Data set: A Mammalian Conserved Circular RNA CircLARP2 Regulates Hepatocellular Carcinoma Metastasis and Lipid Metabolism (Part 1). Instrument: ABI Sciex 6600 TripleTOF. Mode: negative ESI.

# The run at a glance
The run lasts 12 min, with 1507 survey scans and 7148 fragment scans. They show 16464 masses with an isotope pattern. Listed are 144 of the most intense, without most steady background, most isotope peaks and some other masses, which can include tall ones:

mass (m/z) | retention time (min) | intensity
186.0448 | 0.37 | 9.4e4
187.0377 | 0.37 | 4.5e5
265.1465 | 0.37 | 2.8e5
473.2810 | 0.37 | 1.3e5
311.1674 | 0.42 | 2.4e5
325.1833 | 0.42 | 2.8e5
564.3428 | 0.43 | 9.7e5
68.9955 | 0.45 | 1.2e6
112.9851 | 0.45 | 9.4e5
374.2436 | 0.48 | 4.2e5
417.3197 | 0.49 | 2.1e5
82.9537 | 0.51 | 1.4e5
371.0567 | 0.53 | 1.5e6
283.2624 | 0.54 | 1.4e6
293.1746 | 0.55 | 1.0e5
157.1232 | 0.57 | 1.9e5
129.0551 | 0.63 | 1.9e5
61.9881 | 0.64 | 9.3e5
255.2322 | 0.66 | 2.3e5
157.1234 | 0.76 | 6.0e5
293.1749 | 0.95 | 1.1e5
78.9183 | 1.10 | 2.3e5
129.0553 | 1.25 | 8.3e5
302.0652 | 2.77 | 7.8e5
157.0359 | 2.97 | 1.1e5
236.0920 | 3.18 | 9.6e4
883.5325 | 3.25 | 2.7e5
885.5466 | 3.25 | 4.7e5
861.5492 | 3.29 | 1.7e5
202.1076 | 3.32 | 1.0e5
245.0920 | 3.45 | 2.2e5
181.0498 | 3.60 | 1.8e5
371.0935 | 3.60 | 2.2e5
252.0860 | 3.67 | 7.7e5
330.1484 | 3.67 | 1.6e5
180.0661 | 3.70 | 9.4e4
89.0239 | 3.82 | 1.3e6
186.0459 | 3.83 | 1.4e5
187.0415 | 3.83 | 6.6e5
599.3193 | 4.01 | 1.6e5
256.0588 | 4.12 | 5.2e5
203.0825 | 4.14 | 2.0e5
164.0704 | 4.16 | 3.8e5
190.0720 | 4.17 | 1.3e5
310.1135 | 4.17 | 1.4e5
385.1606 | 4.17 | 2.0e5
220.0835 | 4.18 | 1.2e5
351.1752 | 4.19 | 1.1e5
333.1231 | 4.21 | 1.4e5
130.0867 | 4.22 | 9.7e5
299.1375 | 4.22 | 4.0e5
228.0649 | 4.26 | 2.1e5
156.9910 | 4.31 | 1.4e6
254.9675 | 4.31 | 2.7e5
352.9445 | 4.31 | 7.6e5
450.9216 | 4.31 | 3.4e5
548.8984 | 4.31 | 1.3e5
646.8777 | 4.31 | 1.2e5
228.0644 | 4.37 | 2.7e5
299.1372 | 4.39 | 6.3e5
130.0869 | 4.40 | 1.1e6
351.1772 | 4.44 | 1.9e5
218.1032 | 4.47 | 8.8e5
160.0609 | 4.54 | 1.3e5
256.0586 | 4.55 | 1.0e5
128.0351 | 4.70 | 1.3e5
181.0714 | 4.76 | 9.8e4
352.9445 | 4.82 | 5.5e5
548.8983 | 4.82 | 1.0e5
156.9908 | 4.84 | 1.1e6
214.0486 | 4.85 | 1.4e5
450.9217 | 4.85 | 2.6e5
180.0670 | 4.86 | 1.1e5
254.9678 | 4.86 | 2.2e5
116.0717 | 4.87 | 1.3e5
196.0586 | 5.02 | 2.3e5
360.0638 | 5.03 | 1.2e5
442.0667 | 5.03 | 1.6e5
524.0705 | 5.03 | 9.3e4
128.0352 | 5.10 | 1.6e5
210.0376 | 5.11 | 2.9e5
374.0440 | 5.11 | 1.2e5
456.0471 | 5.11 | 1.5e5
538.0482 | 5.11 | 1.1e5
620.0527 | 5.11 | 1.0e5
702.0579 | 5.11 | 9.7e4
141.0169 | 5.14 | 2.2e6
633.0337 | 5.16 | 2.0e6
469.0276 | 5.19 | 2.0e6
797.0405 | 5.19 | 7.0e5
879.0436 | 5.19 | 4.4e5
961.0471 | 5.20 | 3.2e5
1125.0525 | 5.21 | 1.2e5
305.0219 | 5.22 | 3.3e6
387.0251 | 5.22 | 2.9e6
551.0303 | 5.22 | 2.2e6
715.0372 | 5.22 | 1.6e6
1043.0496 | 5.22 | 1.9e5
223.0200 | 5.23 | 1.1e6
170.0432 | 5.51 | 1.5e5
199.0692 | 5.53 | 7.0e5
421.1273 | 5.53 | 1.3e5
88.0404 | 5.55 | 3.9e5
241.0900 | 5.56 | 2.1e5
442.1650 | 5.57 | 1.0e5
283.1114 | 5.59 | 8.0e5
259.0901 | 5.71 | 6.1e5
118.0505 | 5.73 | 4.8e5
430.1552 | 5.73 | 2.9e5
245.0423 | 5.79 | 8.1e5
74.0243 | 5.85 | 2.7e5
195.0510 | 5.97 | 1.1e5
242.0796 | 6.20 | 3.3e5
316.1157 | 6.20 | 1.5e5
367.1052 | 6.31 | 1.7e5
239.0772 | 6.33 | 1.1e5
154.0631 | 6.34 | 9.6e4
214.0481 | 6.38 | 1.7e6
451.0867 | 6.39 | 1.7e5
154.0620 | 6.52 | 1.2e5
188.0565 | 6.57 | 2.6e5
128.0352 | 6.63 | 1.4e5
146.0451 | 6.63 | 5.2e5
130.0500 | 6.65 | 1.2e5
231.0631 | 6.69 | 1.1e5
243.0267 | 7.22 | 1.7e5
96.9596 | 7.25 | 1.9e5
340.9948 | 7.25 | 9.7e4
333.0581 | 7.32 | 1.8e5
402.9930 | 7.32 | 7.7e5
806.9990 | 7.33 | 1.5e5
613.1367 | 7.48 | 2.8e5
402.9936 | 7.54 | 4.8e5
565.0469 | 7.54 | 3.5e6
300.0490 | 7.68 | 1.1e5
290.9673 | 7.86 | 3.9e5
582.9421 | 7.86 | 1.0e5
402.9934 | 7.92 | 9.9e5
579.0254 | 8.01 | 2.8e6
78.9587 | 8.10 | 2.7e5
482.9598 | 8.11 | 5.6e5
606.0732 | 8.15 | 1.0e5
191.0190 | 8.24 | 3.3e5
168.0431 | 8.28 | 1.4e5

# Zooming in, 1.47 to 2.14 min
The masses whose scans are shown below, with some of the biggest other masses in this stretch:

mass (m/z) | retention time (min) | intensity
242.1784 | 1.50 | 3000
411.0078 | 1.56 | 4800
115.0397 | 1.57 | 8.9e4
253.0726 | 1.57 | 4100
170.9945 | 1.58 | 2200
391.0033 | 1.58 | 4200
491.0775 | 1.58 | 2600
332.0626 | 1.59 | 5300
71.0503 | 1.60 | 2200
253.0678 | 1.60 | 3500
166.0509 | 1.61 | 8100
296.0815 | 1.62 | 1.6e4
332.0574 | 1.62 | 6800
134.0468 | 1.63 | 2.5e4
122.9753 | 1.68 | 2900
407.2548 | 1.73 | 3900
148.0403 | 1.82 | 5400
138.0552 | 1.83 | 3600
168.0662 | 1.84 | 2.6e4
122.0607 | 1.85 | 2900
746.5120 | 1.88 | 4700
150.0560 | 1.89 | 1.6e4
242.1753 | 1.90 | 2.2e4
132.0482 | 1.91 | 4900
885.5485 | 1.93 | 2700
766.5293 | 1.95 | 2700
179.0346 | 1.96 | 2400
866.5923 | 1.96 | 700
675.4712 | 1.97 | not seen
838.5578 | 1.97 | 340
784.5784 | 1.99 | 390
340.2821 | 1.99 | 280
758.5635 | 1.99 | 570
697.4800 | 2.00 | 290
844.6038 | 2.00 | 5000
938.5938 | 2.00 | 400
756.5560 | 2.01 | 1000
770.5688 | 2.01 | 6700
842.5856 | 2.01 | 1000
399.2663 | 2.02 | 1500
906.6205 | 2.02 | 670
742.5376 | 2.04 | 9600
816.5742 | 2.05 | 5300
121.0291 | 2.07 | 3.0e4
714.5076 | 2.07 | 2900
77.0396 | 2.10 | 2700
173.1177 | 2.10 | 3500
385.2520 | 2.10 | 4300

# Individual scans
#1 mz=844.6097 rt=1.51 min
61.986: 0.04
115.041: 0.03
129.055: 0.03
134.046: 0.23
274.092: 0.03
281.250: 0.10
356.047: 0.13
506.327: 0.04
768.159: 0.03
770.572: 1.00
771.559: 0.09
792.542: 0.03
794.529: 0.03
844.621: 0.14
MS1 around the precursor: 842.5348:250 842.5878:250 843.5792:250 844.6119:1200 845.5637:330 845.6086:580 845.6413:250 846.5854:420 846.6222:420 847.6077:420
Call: Ion C46H87NO10P-, likely [M+CH3COO]- of C44H84NO8P; structure open. Estimated probability 0.82. Likely class: Glycerophospholipids.
Fragment ions:
- m/z 134.046 C4H8NO4-
- m/z 281.250 C18H33O2-
- m/z 506.327 C25H49NO7P-
- m/z 771.559 C43H80O9P- (loss of C3H7NO)

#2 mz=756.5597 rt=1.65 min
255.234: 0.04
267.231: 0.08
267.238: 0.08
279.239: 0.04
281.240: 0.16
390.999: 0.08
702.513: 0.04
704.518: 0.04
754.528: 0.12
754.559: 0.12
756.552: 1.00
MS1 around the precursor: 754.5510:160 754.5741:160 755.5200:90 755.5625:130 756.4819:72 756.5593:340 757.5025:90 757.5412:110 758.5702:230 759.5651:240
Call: Best ion formula, uncertain: C42H79NO8P-. This scan alone may not settle the call.

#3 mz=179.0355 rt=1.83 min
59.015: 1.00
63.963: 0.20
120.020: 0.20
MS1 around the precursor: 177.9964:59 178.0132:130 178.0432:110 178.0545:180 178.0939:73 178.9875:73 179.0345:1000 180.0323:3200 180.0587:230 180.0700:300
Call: Ion C9H7O4-, likely [M-H]- of C9H8O4; structure open. This scan alone may not settle the call. Estimated probability 0.75.
Fragment ions:
- m/z 59.015 C2H3O2-
Chance of each structure for C9H8O4 [M-H]-:
- 3-hydroxy-3-(2-hydroxyphenyl)prop-2-enoic acid, O=C(O)C=C(O)c1ccccc1O: 0.22
- 2-(6-oxo-4,5-dihydrocyclopenta[b]furan-4-yl)acetic acid, O=C(O)CC1CC(=O)c2occc21: 0.06
- 2-(4-oxo-5,6-dihydrocyclopenta[b]furan-6-yl)acetic acid, O=C(O)CC1CC(=O)c2ccoc21: 0.06
- none of these: 0.66

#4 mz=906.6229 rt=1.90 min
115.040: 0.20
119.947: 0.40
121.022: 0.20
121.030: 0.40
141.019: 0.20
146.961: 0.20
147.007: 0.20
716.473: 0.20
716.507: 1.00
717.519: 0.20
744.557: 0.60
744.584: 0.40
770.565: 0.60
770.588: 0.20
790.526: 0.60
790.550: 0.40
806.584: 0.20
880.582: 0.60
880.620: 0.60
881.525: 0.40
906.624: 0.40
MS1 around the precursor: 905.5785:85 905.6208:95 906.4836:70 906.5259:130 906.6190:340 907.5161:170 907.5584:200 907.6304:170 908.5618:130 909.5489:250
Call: Best ion formula, uncertain: C51H89NO10P-. Estimated probability 0.51.
Fragment ions:
- m/z 115.040 C5H7O3-
- m/z 121.030 C7H5O2-
- m/z 141.019 C6H5O4-
- m/z 147.007 CH8O6P-
- m/z 717.519 C43H74O6P-
- m/z 906.624 C51H89NO10P- precursor

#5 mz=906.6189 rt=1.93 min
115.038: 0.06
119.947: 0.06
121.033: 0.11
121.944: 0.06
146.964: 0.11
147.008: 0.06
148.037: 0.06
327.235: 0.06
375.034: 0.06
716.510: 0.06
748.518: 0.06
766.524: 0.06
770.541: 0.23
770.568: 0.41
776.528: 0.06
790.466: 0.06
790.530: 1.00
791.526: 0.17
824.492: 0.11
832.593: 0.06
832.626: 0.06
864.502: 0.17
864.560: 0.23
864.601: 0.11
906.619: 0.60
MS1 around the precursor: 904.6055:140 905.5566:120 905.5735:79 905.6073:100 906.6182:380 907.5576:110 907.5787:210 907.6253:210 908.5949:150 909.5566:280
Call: Best ion formula, uncertain: C51H89NO10P-. This scan alone may not settle the call. Estimated probability 0.73.
Fragment ions:
- m/z 115.038 C5H7O3-
- m/z 327.235 C22H31O2-
- m/z 748.518 C39H75NO10P-
- m/z 791.526 C45H76O9P-
- m/z 832.626 C49H87NO7P- (loss of C2H2O3)
- m/z 906.619 C51H89NO10P- precursor

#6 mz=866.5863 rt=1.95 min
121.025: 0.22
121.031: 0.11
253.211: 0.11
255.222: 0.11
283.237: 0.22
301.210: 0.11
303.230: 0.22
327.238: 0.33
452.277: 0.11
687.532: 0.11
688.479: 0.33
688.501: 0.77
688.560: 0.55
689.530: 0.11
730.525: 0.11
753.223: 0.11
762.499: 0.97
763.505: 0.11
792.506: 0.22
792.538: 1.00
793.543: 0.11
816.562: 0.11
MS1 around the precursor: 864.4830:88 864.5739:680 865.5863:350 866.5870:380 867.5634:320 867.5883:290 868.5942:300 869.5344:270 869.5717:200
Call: This mass peaks at the same time as that of scan 1, and together they fit one molecule, C44H84NO8P, as [M+CH3COO]- there and [M-H+CH3COONa]- here. From this scan alone: Best ion formula, uncertain: C48H85NO10P-. This scan alone may not settle the call.

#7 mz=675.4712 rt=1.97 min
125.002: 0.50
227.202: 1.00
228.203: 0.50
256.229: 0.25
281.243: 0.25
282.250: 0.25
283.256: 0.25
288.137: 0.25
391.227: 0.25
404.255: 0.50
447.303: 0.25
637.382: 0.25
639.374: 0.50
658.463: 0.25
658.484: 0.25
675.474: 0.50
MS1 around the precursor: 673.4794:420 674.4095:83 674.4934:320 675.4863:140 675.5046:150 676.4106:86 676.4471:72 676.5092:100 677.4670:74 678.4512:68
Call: Best ion formula, uncertain: C35H68N2O8P-. Estimated probability 0.65.
Fragment ions:
- m/z 125.002 C2H6O4P-
- m/z 227.202 C14H27O2-
- m/z 256.229 C15H30NO2-
- m/z 391.227 C19H36O6P-
- m/z 404.255 C20H39NO5P-
- m/z 675.474 C35H68N2O8P- precursor
Chance of each structure for C35H69N2O8P [M-H]-:
- CCCCCCCCCCCCCC(=O)OCC(COP(=O)(O)OCC1NCCN1)OC(=O)CCCCCCCCCCCCC: 0.24
- none of these: 0.76

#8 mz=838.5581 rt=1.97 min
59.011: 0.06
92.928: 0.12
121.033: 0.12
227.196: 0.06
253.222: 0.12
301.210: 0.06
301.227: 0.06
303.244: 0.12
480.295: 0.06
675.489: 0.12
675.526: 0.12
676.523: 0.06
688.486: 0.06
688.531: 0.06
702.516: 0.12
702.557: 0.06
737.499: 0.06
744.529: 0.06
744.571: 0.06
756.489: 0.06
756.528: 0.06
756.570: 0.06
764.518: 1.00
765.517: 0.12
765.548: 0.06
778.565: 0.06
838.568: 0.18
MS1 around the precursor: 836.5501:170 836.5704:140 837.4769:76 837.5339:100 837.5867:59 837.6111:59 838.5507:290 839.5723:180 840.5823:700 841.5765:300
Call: This mass peaks at the same time as that of scan 2, and the two masses fit one molecule, C42H80NO8P, as [M-H]- there and [M-H+CH3COONa]- here. The ion is then C44H82NNaO10P-.

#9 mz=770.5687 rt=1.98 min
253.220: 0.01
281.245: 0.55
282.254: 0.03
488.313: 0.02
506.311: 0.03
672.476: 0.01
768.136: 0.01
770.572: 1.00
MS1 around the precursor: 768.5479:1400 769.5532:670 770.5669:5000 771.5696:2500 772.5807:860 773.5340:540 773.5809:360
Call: This mass peaks at the same time as that of scan 1, whose fragments include this mass, so it may be a piece formed before the scan. Going by this scan only: The ion is C43H81NO8P-. This scan alone may not settle the call.

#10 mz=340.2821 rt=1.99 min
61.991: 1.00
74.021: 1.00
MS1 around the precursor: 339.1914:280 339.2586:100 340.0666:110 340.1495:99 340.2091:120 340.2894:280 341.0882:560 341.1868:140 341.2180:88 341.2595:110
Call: Best ion formula, uncertain: C20H38NO3-. This scan alone may not settle the call. Much of the strong signal is not assigned to this ion.

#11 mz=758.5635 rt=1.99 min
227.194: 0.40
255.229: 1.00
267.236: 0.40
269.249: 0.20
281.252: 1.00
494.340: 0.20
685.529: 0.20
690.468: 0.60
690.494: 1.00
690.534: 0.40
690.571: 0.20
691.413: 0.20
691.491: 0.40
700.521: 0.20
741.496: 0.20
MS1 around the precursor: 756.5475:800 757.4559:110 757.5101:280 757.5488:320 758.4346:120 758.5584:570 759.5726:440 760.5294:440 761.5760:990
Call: Best ion formula, uncertain: C42H81NO8P-. This scan alone may not settle the call.

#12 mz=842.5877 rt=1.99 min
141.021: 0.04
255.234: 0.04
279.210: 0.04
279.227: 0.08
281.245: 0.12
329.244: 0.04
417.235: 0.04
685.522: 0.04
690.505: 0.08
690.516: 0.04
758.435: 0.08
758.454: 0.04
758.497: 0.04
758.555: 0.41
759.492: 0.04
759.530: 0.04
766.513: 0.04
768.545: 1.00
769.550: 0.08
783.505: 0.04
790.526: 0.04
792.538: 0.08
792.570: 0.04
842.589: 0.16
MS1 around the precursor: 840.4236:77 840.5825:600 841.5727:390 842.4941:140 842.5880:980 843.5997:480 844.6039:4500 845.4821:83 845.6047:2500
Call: Best ion formula, uncertain: C46H85NO10P-. Much of the strong signal is not assigned to this ion.

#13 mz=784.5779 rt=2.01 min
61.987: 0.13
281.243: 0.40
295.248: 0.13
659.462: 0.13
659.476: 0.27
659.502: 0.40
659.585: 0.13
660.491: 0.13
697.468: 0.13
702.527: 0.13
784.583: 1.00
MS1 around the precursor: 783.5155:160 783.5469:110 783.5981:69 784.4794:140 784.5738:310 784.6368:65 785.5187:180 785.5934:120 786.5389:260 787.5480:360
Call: This mass peaks at the same time as that of scan 1, and the two masses fit one molecule, C44H84NO8P, as [M+CH3COO]- there and [M-H]- here. That would make the ion C44H83NO8P-.
Fragment ions:
- m/z 659.462 C36H68O8P-
- m/z 659.502 C37H72O7P-
- m/z 660.491 C36H71NO7P-
- m/z 784.583 C44H83NO8P- precursor

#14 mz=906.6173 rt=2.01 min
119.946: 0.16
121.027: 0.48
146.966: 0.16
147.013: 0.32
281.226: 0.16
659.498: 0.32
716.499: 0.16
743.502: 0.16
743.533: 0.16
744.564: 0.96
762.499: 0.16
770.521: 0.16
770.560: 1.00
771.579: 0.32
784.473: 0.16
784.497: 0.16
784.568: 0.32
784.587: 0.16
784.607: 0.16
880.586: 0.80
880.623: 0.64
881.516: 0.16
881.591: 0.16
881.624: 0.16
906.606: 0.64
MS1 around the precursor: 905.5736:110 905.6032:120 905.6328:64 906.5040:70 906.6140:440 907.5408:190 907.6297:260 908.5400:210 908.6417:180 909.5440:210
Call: Best ion formula, uncertain: C51H89NO10P-. This scan alone may not settle the call.

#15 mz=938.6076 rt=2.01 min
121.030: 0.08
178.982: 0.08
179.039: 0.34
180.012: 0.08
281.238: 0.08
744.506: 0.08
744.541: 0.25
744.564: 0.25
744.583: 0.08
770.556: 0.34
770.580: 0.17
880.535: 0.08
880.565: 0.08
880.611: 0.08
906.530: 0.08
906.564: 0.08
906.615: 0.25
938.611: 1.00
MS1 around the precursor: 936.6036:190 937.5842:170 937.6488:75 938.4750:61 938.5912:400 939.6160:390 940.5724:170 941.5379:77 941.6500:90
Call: Best ion formula, uncertain: C51H89NO12P-. Another ion of the same compound would help confirm this. Estimated probability 0.62.
Fragment ions:
- m/z 121.030 C7H5O2-
- m/z 178.982 C4H3O8-
- m/z 880.535 C47H79NO12P- (loss of C4H10)
- m/z 880.565 C48H83NO11P- (loss of C3H6O)
- m/z 938.611 C51H89NO12P- precursor

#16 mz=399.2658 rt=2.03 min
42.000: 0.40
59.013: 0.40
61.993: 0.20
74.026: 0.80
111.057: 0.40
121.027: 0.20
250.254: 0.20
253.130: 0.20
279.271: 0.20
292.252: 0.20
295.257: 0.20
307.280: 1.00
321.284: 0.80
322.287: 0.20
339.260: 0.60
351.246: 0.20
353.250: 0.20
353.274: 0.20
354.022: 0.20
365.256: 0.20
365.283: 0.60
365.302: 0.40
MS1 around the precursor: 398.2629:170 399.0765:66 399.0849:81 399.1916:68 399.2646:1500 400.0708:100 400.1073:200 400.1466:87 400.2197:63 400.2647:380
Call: By mass alone: 111.057 C5H7N2O-, 74.026 C2H4NO2-, 59.013 C2H3O2-. Often a marker: 74.026 (glycinate); isomers are possible. No confident formula. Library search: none.

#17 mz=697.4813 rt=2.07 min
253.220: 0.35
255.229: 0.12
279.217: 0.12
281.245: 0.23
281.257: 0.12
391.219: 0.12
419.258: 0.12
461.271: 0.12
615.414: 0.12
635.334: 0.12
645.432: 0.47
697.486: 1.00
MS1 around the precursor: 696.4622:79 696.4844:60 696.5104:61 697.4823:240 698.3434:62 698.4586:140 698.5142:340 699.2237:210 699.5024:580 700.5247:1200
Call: Probably PA 36:3, C39H71O8P, as [M-H]-. Estimated probability 0.74. The spectrum may be mixed.
Fragment ions:
- m/z 253.220 C16H29O2-
- m/z 279.217 C14H31O5-
- m/z 419.258 C21H40O6P-
- m/z 461.271 C23H42O7P-
- m/z 615.414 C37H60O5P-
- m/z 645.432 C38H62O6P-
- m/z 697.486 C39H70O8P- precursor

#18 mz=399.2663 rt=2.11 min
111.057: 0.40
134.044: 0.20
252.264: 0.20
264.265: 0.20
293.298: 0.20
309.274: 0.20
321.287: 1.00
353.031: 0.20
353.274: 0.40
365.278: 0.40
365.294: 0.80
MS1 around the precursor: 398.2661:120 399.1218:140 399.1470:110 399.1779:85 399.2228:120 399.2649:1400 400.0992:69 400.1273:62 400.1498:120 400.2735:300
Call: Losses from the precursor: H2S to 365.278. By mass alone: 111.057 C5H7N2O-. No confident formula. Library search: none.

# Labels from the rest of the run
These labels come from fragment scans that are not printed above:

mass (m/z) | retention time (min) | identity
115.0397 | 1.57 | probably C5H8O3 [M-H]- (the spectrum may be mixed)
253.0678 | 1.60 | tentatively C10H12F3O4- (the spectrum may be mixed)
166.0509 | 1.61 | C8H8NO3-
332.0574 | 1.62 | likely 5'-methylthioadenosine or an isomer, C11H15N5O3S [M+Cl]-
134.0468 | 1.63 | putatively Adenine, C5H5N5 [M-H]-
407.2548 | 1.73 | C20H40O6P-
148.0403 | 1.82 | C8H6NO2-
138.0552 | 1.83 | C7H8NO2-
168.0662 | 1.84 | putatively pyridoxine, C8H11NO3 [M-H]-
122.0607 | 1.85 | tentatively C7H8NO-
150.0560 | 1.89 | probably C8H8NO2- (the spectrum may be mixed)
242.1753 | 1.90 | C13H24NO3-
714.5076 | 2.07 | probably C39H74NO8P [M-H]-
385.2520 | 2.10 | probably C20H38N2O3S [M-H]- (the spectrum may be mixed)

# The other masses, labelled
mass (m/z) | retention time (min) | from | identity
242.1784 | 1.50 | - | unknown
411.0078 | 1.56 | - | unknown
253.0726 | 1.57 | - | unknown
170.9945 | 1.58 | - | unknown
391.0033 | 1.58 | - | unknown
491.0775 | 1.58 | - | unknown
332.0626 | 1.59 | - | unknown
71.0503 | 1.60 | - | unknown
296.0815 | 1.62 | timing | probably [M-H]- of the molecule that gives 332.0574 (likely 5'-methylthioadenosine or an isomer)
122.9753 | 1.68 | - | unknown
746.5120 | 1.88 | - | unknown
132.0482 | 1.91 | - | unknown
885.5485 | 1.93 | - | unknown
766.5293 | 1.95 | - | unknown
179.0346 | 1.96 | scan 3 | probably C9H8O4 [M-H]-
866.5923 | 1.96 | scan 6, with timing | tentatively C48H85NO10P-, though it may just be [M-H+CH3COONa]- of the molecule that gives 844.6038 (C44H84NO8P)
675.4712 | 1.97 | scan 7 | tentatively C35H68N2O8P- (not in the survey scan, so doubtful)
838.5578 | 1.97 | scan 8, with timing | probably [M-H+CH3COONa]- of the molecule that gives 756.5560 (tentatively C42H80NO8P)
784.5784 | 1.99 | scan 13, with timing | probably [M-H]- of the molecule that gives 844.6038 (C44H84NO8P)
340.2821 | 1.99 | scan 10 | tentatively C20H38NO3- (the spectrum may be mixed)
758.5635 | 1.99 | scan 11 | tentatively C42H81NO8P-
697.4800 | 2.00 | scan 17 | likely PA 36:3, C39H71O8P [M-H]- (the spectrum may be mixed)
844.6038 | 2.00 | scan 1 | probably C44H84NO8P [M+CH3COO]-
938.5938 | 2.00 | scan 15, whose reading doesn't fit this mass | unknown
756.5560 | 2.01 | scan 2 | tentatively C42H79NO8P-, which with 816.5742 and 838.5578 fits [M-H]- of C42H80NO8P
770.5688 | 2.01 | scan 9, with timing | C43H81NO8P-, probably an in-source fragment of the molecule that gives 844.6038 (C44H84NO8P)
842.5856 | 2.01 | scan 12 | tentatively C46H85NO10P- (the spectrum may be mixed)
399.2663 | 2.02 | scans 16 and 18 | unknown
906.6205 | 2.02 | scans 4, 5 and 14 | tentatively C51H89NO10P-
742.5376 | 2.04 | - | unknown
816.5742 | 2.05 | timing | probably [M+CH3COO]- of the molecule that gives 756.5560 (tentatively C42H80NO8P)
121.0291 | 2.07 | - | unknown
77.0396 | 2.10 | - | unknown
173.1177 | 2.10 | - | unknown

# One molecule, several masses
- At 1.62 min, 2 masses probably come from one molecule, likely 5'-methylthioadenosine or an isomer (C11H15N5O3S): 332.0574 [M+Cl]- and 296.0815 [M-H]-.
- At 2.00 min, 3 masses probably come from one molecule, C44H84NO8P: 844.6038 [M+CH3COO]-, 784.5784 [M-H]- and 770.5688 fragment.
- At 2.01 min, 3 masses probably come from one molecule, C42H80NO8P: 756.5560 [M-H]-, 816.5742 [M+CH3COO]- and 838.5578 [M-H+CH3COONa]-.